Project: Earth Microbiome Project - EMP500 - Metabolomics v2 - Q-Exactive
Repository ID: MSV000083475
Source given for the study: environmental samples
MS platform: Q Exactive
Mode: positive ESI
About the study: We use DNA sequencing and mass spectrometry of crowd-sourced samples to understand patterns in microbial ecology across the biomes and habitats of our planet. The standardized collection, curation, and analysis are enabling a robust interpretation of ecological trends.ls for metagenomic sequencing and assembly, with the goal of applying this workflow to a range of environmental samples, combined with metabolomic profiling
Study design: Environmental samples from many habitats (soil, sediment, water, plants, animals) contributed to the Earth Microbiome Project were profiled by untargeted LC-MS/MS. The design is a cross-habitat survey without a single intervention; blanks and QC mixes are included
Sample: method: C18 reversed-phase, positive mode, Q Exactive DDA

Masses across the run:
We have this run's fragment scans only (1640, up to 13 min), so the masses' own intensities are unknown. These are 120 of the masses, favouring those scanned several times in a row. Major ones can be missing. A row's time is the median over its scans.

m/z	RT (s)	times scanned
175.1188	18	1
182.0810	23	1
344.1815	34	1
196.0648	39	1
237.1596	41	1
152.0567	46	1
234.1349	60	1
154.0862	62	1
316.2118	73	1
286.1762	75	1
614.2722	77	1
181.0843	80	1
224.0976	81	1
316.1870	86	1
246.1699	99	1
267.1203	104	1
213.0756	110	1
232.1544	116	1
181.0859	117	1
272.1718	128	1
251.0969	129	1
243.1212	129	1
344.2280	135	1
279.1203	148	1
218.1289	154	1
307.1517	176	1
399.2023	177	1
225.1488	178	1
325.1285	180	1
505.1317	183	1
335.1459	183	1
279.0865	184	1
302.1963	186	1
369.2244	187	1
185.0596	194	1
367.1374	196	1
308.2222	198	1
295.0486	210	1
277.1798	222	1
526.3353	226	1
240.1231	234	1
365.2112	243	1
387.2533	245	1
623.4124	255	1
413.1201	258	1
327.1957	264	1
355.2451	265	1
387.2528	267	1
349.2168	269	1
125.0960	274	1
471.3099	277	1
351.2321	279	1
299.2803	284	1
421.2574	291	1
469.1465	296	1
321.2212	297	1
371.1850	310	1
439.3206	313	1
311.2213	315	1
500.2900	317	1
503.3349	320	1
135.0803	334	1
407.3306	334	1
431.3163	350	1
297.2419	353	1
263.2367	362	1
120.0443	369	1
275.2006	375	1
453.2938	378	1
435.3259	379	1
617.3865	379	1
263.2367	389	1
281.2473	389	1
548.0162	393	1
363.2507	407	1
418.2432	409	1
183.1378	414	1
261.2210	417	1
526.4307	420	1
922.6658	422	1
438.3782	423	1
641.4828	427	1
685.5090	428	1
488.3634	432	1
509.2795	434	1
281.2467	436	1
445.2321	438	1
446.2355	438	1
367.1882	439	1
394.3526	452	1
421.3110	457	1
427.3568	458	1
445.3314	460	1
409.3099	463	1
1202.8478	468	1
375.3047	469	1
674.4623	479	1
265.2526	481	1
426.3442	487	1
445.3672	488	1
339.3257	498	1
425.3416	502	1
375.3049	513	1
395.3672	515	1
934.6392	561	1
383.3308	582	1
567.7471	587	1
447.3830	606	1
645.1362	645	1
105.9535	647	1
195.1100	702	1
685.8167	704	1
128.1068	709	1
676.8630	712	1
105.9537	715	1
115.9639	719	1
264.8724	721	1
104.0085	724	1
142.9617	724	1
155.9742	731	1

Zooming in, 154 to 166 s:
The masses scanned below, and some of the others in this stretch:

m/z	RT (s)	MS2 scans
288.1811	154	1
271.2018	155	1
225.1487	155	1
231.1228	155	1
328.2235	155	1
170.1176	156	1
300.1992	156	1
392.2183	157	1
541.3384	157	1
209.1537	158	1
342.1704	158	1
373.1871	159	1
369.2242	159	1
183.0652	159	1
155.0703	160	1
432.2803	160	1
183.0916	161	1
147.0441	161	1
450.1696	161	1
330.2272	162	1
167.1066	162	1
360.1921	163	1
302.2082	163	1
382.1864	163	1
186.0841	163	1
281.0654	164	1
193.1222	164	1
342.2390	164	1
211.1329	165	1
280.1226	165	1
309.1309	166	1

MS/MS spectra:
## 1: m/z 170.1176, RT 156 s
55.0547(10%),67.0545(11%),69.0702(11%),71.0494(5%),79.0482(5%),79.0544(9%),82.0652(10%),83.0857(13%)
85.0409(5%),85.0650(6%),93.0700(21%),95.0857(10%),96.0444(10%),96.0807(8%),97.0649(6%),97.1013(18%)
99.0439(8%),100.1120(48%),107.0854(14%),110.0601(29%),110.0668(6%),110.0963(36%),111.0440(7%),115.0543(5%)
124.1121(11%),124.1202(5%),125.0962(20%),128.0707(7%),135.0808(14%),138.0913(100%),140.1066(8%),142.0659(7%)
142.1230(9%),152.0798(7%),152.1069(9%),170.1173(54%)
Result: The ion is C9H16NO2+. A better scan would help confirm this.

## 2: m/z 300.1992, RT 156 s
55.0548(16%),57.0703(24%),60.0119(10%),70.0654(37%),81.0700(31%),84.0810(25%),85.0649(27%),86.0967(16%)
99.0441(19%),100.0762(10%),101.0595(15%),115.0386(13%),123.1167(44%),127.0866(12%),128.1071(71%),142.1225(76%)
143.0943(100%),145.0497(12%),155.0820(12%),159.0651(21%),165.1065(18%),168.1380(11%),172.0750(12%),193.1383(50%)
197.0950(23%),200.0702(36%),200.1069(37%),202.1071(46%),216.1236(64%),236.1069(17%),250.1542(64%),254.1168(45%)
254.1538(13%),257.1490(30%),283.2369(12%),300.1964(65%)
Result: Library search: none. Tentative formulas, best first: C16H30NO2S+, score 0.10. Low-mass fragments fit 142.1225 C8H16NO+, 128.1071 C7H14NO+, 123.1167 C9H15+, 81.0700 C6H9+, 70.0654 C4H8N+. Often a marker: 70.0654 (proline immonium); isomers are possible.

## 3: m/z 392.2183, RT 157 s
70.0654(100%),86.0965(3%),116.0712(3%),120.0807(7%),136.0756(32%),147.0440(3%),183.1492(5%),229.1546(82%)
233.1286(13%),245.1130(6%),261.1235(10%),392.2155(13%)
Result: Tentatively Tyr-Pro-Ile, CCC(C)C(NC(=O)C1CCCN1C(=O)C(N)Cc1ccc(O)cc1)C(=O)O or a related isomer (C20H29N3O5, [M+H]+).
Chance of each structure for C20H29N3O5 [M+H]+:
- 19% Tyr-Pro-Ile, CCC(C)C(NC(=O)C1CCCN1C(=O)C(N)Cc1ccc(O)cc1)C(=O)O
- 18% Tyr-Pro-Leu, CC(C)CC(NC(=O)C1CCCN1C(=O)C(N)Cc1ccc(O)cc1)C(=O)O
- 63% not listed

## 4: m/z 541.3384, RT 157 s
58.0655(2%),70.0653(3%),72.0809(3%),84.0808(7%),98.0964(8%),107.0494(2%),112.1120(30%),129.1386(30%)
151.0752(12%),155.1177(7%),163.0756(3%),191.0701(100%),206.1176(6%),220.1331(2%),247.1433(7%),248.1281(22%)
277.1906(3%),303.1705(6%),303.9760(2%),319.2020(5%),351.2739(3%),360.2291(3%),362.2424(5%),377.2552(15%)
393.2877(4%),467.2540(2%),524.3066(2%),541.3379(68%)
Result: Fragment formulas: 191.0701 C11H11O3+, 129.1386 C7H17N2+. C30H45N4O5+; most likely C30H44N4O5 as [M+H]+. No structure assigned.

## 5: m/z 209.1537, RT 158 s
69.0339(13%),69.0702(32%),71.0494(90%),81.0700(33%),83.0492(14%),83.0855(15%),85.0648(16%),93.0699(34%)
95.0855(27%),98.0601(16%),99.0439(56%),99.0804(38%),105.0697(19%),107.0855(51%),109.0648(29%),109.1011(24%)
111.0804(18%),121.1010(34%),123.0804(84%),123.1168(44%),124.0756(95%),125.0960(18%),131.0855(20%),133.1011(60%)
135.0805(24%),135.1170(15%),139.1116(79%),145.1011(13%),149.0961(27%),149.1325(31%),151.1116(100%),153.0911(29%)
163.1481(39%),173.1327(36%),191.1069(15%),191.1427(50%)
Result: Assigned ions: 151.1116 C10H15O+, 71.0494 C4H7O+. C13H21O2+; most likely C13H20O2 as [M+H]+. No structure assigned.
Chance of each structure for C13H20O2 [M+H]+:
- 34% CC(=O)C=CC12OC1(C)CCCC2(C)C
- 66% not listed

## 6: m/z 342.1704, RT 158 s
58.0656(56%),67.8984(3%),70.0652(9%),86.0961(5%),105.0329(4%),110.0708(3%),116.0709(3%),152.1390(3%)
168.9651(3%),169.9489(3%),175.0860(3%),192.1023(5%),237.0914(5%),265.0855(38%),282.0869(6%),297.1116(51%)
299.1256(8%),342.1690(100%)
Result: The ion is C20H24NO4+. Class: Aporphines.

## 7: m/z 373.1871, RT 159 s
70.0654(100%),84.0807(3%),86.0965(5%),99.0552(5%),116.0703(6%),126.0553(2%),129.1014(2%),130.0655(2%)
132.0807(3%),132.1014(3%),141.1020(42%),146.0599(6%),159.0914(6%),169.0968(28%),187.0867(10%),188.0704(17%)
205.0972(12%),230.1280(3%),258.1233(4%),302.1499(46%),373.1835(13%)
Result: Tentatively CC(N)C(=O)N1CCCC1C(=O)NC(Cc1c[nH]c2ccccc12)C(=O)O or a related isomer (C19H24N4O4, [M+H]+).

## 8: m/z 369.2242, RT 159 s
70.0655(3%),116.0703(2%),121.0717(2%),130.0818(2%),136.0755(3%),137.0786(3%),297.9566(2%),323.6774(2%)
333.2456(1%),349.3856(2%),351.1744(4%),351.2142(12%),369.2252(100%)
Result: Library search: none. No confident formula. Mass differences fit H2O to 351.2142. Low-mass fragments fit 136.0755 C8H10NO+, 116.0703 C5H10NO2+, 70.0655 C4H8N+. Often a marker: 136.0755 (tyrosine immonium), 70.0655 (proline immonium); isomers are possible.

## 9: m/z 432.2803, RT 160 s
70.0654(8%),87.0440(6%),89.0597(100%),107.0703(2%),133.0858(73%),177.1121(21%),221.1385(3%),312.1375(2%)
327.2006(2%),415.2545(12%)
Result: Likely Nonaethylene glycol, OCCOCCOCCOCCOCCOCCOCCOCCOCCO (C18H38O10, [M+NH4]+). Class: Organooxygen compounds.
Chance of each structure for C18H38O10 [M+NH4]+:
- 88% Nonaethylene glycol, OCCOCCOCCOCCOCCOCCOCCOCCOCCO
- 12% not listed

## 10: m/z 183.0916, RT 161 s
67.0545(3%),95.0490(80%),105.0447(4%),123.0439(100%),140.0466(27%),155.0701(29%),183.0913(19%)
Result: Ion formula probably C12H11N2+. Another ion of the same compound would help confirm this. Much of the strong signal is not assigned to this ion.

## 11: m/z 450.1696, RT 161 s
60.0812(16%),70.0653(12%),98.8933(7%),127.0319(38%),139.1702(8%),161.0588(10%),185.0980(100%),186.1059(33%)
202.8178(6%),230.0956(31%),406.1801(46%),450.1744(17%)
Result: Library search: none. Tentative formulas, best first: C21H28N3O6S+, score 0.18. Mass differences fit CO2 to 406.1801. Low-mass fragments fit 70.0653 C4H8N+, 60.0812 C3H10N+.

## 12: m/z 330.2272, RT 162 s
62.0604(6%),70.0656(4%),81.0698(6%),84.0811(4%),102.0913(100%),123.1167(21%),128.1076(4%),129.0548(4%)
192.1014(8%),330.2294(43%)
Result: C17H32NO5+; most likely C17H31NO5 as [M+H]+. No structure assigned. Class: Fatty Acyls.
Chance of each structure for C17H31NO5 [M+H]+:
- 20% CCOC(=O)CCC(=O)OC1CC(C)(C)N(CCO)C(C)(C)C1 (in silico)
- 3% CCOC(=O)CCC(=O)OC(C)N1C(C)(C)CC(O)CC1(C)C
- 77% not listed

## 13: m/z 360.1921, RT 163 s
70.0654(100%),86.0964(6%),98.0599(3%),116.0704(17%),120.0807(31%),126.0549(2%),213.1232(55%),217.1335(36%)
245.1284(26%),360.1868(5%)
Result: Assigned product ions: 217.1335 C13H17N2O+, 213.1232 C10H17N2O3+, 70.0654 C4H8N+. Likely Phe-Pro-Pro, NC(Cc1ccccc1)C(=O)N1CCCC1C(=O)N1CCCC1C(=O)O or a close isomer (C19H25N3O4, [M+H]+). Class: Polypeptides.

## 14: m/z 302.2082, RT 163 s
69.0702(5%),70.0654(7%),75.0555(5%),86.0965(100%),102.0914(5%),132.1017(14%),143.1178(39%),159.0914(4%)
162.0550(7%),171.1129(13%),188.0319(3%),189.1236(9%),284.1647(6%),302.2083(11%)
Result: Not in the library, but it fragments like Leucylvaline (CC(C)CC(N)C(=O)NC(C(=O)O)C(C)C) offset by +71.0371 = +C3H5NO. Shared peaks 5, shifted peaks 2. Formula C14H27N3O4, [M+H]+. The scaffold is a hypothesis.

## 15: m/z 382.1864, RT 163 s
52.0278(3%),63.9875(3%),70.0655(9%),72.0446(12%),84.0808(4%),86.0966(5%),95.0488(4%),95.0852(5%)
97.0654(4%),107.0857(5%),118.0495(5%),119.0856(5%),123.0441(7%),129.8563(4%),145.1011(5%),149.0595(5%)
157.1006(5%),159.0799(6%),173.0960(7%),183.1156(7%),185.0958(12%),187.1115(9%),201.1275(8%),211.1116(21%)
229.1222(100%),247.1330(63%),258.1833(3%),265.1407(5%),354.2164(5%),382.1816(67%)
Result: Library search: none. Tentative formulas, best first: C19H28NO7+, score 0.61. Assuming C19H28NO7+: peaks explained: 247.1330 C15H19O3+, 229.1222 C15H17O2+, 201.1275 C14H17O+, 187.1115 C13H15O+, 185.0958 C13H13O+, 123.0441 C7H7O2+.

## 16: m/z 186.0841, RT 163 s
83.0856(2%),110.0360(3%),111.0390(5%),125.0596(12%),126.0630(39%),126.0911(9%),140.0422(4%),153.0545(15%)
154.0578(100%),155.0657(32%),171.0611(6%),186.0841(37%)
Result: The ion is C9H13O4+. What was isolated is the M+1 isotope of that ion.

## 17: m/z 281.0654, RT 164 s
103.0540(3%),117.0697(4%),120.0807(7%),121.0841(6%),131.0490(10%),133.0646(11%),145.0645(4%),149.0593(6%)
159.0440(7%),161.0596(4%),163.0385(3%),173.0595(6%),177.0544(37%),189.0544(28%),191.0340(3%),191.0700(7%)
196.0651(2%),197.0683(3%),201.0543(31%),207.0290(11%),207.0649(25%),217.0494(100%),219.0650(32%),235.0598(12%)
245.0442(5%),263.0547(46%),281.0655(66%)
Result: Assigned product ions: 263.0547 C13H11O6+, 217.0494 C12H9O4+. C13H13O7+; most likely C13H12O7 as [M+H]+. No structure assigned.

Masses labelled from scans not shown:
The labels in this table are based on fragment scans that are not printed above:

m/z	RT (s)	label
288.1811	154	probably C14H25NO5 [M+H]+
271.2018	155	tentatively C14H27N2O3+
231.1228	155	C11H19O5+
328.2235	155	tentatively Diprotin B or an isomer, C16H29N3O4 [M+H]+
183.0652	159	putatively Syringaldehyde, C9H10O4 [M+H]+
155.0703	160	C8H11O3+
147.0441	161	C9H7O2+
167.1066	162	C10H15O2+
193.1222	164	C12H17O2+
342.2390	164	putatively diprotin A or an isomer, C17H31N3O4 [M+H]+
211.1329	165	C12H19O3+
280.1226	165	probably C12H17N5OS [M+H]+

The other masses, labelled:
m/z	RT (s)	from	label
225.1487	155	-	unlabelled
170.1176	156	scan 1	probably C9H16NO2+
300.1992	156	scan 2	unlabelled
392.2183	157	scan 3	tentatively Tyr-Pro-Ile or an isomer, C20H29N3O5 [M+H]+
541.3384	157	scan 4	probably C30H44N4O5 [M+H]+
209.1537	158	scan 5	probably C13H20O2 [M+H]+
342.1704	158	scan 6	C20H24NO4+
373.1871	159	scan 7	tentatively CC(N)C(=O)N1CCCC1C(=O)NC(Cc1c[nH]c2ccccc12)C(=O)O or an isomer, C19H24N4O4 [M+H]+
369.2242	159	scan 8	unlabelled
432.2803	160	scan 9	likely Nonaethylene glycol, C18H38O10 [M+NH4]+, usually a lab contaminant
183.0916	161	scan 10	tentatively C12H11N2+ (the spectrum may be mixed)
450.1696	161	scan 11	unlabelled
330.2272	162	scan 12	probably C17H31NO5 [M+H]+
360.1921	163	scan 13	likely Phe-Pro-Pro or an isomer, C19H25N3O4 [M+H]+
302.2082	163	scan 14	probably C14H27N3O4 [M+H]+
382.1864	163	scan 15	unlabelled
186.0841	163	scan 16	perhaps an isotope peak of C9H13O4+
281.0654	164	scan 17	probably C13H12O7 [M+H]+
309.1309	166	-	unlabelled